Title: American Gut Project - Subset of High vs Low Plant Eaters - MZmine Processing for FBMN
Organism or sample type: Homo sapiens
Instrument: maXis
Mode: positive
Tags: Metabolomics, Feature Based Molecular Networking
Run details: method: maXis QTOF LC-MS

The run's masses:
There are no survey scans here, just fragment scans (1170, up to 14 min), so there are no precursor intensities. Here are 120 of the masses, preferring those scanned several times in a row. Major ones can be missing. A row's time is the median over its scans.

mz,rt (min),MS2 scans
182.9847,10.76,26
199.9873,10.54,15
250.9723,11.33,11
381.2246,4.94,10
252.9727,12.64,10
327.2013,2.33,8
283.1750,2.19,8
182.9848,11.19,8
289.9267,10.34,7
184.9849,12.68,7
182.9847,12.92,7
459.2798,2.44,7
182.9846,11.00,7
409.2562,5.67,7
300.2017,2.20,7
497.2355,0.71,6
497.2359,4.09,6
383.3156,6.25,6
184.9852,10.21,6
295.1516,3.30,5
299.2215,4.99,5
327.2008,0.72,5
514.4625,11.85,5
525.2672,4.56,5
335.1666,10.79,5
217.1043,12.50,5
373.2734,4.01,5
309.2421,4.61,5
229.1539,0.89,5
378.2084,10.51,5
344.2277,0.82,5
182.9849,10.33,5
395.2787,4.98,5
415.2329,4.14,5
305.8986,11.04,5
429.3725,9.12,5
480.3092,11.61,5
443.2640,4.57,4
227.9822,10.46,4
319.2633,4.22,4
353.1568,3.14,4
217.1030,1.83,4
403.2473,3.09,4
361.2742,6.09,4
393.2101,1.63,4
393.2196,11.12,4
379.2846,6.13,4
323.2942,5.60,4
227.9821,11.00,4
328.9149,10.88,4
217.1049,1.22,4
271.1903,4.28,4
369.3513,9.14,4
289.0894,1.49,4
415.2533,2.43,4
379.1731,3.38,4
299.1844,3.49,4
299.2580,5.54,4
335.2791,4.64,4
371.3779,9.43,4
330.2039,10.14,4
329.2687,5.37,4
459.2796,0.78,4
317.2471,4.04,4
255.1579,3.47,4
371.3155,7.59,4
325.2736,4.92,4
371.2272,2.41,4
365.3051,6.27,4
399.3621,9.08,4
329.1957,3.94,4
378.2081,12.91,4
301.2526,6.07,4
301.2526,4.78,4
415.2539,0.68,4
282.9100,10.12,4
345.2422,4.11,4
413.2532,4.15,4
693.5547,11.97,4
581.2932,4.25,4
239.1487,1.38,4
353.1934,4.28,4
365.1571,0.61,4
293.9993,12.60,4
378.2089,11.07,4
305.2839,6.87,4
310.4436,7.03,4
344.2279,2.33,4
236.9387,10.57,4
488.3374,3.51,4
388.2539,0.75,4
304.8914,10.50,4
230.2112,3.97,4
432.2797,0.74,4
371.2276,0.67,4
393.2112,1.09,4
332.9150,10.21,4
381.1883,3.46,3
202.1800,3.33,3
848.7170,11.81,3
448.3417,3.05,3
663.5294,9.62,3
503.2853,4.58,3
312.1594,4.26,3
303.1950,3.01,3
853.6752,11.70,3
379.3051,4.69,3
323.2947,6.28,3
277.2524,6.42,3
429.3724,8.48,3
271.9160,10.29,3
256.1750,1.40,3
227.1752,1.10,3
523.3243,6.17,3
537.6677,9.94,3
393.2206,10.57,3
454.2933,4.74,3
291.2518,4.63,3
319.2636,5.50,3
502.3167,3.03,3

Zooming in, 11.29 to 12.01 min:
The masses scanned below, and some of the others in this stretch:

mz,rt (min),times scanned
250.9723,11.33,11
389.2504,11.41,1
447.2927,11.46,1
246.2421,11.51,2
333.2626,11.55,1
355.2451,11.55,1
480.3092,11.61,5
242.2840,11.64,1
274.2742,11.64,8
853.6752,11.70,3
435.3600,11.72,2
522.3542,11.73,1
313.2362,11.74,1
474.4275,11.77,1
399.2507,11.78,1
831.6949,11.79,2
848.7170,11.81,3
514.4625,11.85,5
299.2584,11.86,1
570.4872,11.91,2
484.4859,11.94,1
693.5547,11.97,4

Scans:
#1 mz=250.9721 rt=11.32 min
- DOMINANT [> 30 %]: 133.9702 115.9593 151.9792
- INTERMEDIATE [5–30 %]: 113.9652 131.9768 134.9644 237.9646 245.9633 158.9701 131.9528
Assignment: Reads as inorganic or metal-containing ion.

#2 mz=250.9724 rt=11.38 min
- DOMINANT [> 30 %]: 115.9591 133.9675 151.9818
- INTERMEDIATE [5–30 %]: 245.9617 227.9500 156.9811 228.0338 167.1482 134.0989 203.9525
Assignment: Reads as inorganic or metal-containing ion.

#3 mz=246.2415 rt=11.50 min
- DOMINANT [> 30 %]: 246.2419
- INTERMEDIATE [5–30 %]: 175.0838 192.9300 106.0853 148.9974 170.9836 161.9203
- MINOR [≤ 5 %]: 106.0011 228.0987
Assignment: Ion formula probably C14H32NO2+. This scan alone may not settle the call.

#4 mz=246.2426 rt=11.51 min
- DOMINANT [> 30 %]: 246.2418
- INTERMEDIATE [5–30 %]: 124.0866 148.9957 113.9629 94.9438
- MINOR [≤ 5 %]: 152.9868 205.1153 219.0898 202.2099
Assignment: Ion formula probably C14H32NO2+. Possibly formed in the source.

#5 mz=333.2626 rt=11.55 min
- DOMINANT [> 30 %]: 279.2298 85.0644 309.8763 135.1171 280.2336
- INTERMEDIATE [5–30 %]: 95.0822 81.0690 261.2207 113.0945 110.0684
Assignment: Ion formula probably C18H37O5+. Some main peaks are unassigned, so the spectrum may be mixed.

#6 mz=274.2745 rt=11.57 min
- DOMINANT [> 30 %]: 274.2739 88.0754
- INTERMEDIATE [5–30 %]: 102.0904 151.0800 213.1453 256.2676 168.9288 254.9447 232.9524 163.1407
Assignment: The ion is C16H36NO2+.

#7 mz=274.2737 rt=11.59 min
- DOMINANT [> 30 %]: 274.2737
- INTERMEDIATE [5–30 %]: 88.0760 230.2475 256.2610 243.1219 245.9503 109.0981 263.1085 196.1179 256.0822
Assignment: Ion C16H36NO2+, likely [M+H]+ of C16H35NO2; structure open.

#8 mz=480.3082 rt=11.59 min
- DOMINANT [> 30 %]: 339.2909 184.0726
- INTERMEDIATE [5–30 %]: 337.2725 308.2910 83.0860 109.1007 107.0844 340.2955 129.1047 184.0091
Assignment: The ion is C23H47NO7P+.
Peak formulas, by exact mass: m/z 337.2725 C21H37O3+ | m/z 184.0726 C5H15NO4P+ | m/z 109.1007 C8H13+ | m/z 107.0844 C8H11+ | m/z 83.0860 C6H11+

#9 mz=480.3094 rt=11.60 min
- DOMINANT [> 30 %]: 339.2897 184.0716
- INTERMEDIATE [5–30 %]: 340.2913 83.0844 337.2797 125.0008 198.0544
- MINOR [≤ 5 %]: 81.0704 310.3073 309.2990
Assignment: The ion is C23H47NO7P+. This scan alone may not settle the call.
Peak formulas, by exact mass: m/z 339.2897 C21H39O3+ | m/z 310.3073 C20H40NO+ | m/z 184.0716 C5H15NO4P+ | m/z 83.0844 C6H11+ | m/z 81.0704 C6H9+

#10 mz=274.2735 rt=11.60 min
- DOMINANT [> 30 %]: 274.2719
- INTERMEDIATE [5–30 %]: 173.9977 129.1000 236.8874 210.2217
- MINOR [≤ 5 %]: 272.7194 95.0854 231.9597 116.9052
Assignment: Ion formula probably C16H36NO2+.

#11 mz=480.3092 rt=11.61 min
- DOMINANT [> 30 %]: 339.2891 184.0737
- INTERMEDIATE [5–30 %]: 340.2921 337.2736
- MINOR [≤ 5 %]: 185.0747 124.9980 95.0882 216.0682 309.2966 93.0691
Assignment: The ion is C23H47NO7P+. Likely class: Glycerophospholipids. This scan alone may not settle the call.
Peak formulas, by exact mass: m/z 339.2891 C21H39O3+ | m/z 337.2736 C21H37O3+

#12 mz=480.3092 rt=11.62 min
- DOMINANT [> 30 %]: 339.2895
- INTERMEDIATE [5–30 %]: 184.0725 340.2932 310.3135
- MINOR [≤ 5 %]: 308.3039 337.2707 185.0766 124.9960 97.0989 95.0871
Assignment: The ion is C23H47NO7P+. Likely class: Glycerophospholipids. This scan alone may not settle the call.
Peak formulas, by exact mass: m/z 339.2895 C21H39O3+ | m/z 337.2707 C21H37O3+ | m/z 184.0725 C5H15NO4P+

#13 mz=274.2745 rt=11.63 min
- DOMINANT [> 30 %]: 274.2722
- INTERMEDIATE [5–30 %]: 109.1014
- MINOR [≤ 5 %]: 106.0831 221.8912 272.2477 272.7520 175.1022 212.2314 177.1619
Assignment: Ion formula probably C16H36NO2+.

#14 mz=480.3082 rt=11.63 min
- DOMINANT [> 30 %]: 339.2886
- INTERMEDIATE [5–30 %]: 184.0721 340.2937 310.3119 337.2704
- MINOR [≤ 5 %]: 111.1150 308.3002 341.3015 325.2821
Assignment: The ion is C23H47NO7P+. Likely class: Glycerophospholipids.
Peak formulas, by exact mass: m/z 339.2886 C21H39O3+ | m/z 337.2704 C21H37O3+ | m/z 184.0721 C5H15NO4P+

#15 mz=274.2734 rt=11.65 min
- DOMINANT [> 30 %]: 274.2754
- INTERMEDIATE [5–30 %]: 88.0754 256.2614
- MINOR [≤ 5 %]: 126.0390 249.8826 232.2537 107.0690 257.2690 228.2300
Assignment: Losses from the precursor: H2O to 256.2614. By mass alone: 88.0754 C4H10NO+.

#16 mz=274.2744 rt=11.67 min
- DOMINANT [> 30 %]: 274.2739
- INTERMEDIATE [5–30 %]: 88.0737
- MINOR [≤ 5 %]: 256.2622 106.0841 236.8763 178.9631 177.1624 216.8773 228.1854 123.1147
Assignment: The ion is C16H36NO2+.

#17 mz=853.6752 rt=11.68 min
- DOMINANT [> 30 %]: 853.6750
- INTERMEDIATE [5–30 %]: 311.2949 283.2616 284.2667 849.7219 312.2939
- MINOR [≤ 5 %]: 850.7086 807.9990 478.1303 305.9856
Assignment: Ion formula probably C48H94NaO10+. Another ion of the same compound would help confirm this.

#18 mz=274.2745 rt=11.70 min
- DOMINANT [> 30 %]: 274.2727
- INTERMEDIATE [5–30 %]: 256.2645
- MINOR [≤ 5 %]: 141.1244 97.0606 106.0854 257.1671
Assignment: Ion formula probably C16H36NO2+.

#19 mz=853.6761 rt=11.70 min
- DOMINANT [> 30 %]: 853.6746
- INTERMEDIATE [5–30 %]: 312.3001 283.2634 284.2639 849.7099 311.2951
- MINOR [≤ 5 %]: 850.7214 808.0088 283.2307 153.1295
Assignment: Ion formula probably C48H94NaO10+. Another ion of the same compound would help confirm this.

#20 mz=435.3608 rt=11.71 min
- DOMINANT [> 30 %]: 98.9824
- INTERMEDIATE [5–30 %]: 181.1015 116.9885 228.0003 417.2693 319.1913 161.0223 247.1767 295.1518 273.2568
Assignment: The ion is C24H52O4P+. This scan alone may not settle the call. Some main peaks are unassigned, so the spectrum may be mixed.

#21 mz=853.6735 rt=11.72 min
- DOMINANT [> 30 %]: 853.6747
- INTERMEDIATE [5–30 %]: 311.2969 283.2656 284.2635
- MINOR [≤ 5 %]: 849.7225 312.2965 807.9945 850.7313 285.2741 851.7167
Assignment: The ion is C48H94NaO10+. Another ion of the same compound would help confirm this.

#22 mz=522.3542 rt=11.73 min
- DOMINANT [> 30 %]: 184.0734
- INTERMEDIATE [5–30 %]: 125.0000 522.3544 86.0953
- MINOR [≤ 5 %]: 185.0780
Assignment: The ion is C26H53NO7P+. Likely class: Glycerophospholipids.
Peak formulas, by exact mass: m/z 522.3544 C26H53NO7P+ (precursor) | m/z 184.0734 C5H15NO4P+ | m/z 125.0000 C2H6O4P+ | m/z 86.0953 C5H12N+

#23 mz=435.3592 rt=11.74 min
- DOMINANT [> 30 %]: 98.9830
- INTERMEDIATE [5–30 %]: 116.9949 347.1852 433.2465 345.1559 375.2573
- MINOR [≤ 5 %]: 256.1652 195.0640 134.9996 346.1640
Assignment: [M+H]+ of C24H51O4P; a weak lead is Tris(2-ethylhexyl)phosphate, CCCCC(CC)COP(=O)(OCC(CC)CCCC)OCC(CC)CCCC or something close to it. Likely class: Organic phosphoric acids and derivatives.
Candidates for C24H51O4P [M+H]+, with the chance of each: Tris(2-ethylhexyl)phosphate, CCCCC(CC)COP(=O)(OCC(CC)CCCC)OCC(CC)CCCC: 0.35 | didodecyl hydrogen phosphate, CCCCCCCCCCCCOP(=O)(O)OCCCCCCCCCCCC: 0.09 | trioctyl phosphate, CCCCCCCCOP(=O)(OCCCCCCCC)OCCCCCCCC: 0.06 | something else: 0.50
Peak formulas, by exact mass: m/z 98.9830 H4O4P+

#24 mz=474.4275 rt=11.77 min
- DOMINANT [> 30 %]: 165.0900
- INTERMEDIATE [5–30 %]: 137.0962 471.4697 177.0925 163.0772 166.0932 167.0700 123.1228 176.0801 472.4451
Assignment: By mass alone: 137.0962 C9H13O+.

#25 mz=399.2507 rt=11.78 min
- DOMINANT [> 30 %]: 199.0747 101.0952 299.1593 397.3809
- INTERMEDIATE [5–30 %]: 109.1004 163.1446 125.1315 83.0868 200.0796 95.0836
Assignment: The ion is C18H40O7P+.

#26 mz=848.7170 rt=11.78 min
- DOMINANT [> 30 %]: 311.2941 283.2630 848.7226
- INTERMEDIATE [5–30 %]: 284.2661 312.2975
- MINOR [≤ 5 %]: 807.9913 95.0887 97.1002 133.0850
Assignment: [M+NH4]+ of C48H94O10; a weak lead is CCCCCCCCCCCCCCCCCC(=O)OCCOCCOCCOCCOCCOCCOCCOC(=O)CCCCCCCCCCCCCCC or something close to it. Likely class: Glycerolipids.
Peak formulas, by exact mass: m/z 848.7226 C48H98NO10+ (precursor) | m/z 311.2941 C20H39O2+ | m/z 283.2630 C18H35O2+

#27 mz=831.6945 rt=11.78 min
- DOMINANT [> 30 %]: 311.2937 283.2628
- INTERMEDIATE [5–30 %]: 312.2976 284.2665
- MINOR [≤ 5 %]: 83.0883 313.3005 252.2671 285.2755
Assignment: Comes out with scan 26, and together they fit one molecule, C48H94O10, as [M+NH4]+ there and [M+H]+ here. So this ion is probably C48H95O10+.
Peak formulas, by exact mass: m/z 311.2937 C20H39O2+ | m/z 283.2628 C18H35O2+

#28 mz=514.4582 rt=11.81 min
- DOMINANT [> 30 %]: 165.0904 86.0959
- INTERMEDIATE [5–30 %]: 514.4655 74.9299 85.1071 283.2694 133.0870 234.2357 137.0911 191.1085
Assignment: By mass alone: 86.0959 C5H12N+. Often a marker: 86.0959 (leucine or isoleucine immonium); isomers are possible.

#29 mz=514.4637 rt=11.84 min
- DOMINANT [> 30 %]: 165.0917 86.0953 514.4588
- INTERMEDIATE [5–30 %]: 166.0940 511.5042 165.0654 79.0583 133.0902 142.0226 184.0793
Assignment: By mass alone: 86.0953 C5H12N+. Often a marker: 86.0953 (leucine or isoleucine immonium); isomers are possible.

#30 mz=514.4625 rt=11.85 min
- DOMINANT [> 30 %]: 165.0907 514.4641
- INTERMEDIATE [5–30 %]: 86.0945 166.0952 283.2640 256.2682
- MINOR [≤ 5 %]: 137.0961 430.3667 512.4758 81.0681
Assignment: Ion formula probably C34H60NO2+.
Peak formulas, by exact mass: m/z 514.4641 C34H60NO2+ (precursor) | m/z 430.3667 C28H48NO2+ | m/z 165.0907 C10H13O2+ | m/z 137.0961 C9H13O+

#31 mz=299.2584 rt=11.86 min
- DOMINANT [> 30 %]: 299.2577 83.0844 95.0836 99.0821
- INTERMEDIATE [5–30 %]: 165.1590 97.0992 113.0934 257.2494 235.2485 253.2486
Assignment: The ion is C18H35O3+. Some main peaks are unassigned, so the spectrum may be mixed.

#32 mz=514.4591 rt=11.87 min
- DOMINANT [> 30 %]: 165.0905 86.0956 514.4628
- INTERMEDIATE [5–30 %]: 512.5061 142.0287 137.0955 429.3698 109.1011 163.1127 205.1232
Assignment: By mass alone: 109.1011 C8H13+, 86.0956 C5H12N+. Often a marker: 86.0956 (leucine or isoleucine immonium); isomers are possible. Candidate ion formulas, none certain: C34H60NO2+ 0.31.

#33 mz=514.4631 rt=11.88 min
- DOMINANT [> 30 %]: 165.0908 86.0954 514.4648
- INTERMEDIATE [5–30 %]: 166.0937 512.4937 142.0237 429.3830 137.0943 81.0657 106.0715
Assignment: By mass alone: 86.0954 C5H12N+. Often a marker: 86.0954 (leucine or isoleucine immonium); isomers are possible. Candidate ion formulas, none certain: C34H60NO2+ 0.19.

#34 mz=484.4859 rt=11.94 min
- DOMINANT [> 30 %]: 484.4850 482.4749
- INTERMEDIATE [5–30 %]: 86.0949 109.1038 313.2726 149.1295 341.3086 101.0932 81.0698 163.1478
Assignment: By mass alone: 163.1478 C12H19+, 81.0698 C6H9+.

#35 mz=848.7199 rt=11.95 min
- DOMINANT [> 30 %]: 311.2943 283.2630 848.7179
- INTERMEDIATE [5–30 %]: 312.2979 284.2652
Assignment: [M+NH4]+ of C48H94O10; a weak lead is CCCCCCCCCCCCCCCCCC(=O)OCCOCCOCCOCCOCCOCCOCCOC(=O)CCCCCCCCCCCCCCC or something close to it. Likely class: Glycerolipids.
Peak formulas, by exact mass: m/z 848.7179 C48H98NO10+ (precursor) | m/z 311.2943 C20H39O2+ | m/z 283.2630 C18H35O2+

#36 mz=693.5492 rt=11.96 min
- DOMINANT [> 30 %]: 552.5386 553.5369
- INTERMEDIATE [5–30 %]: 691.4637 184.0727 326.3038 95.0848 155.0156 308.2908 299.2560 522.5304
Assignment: Probably PE-Cer 35:0;O3, C37H77N2O7P, as [M+H]+. This scan alone may not settle the call.
Peak formulas, by exact mass: m/z 326.3038 C20H40NO2+ | m/z 299.2560 C18H35O3+ | m/z 184.0727 C5H15NO4P+ | m/z 95.0848 C7H11+

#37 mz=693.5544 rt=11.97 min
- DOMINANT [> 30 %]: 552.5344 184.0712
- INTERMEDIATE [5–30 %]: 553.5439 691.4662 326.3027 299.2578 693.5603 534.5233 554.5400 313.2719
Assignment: Ion formula probably C37H78N2O7P+.
Peak formulas, by exact mass: m/z 552.5344 C35H70NO3+ | m/z 534.5233 C35H68NO2+ | m/z 326.3027 C20H40NO2+ | m/z 313.2719 C19H37O3+ | m/z 299.2578 C18H35O3+

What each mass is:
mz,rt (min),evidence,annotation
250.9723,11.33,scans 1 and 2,probably an inorganic or metal-containing ion
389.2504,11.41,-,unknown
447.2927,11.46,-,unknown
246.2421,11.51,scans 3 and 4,tentatively C14H32NO2+
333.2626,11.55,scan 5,tentatively C18H37O5+ (the spectrum may be mixed)
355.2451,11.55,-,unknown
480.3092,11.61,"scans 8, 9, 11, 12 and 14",C23H47NO7P+
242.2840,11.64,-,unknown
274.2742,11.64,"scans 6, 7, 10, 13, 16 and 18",probably C16H35NO2 [M+H]+
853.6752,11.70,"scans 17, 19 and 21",tentatively C48H94NaO10+
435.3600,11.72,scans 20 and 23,"tentatively Tris(2-ethylhexyl)phosphate or an isomer, C24H51O4P [M+H]+, usually a lab contaminant"
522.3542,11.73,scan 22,C26H53NO7P+
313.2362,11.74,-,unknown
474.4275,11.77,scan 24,unknown
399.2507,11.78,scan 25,probably C18H40O7P+
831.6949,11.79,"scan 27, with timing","probably [M+H]+ of the molecule that gives 848.7170 (C48H94O10), usually a lab contaminant"
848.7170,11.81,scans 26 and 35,"tentatively CCCCCCCCCCCCCCCCCC(=O)OCCOCCOCCOCCOCCOCCOCCOC(=O)CCCCCCCCCCCCCCC or an isomer, C48H94O10 [M+NH4]+, usually a lab contaminant"
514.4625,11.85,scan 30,tentatively C34H60NO2+
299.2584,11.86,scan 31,probably C18H35O3+ (the spectrum may be mixed)
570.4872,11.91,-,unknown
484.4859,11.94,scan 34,unknown
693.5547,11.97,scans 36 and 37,"likely PE-Cer 35:0;O3, C37H77N2O7P [M+H]+"

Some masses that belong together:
- At 11.81 min, 2 masses probably come from one molecule, tentatively CCCCCCCCCCCCCCCCCC(=O)OCCOCCOCCOCCOCCOCCOCCOC(=O)CCCCCCCCCCCCCCC or an isomer (C48H94O10), usually a lab contaminant: 848.7170 [M+NH4]+ and 831.6949 [M+H]+.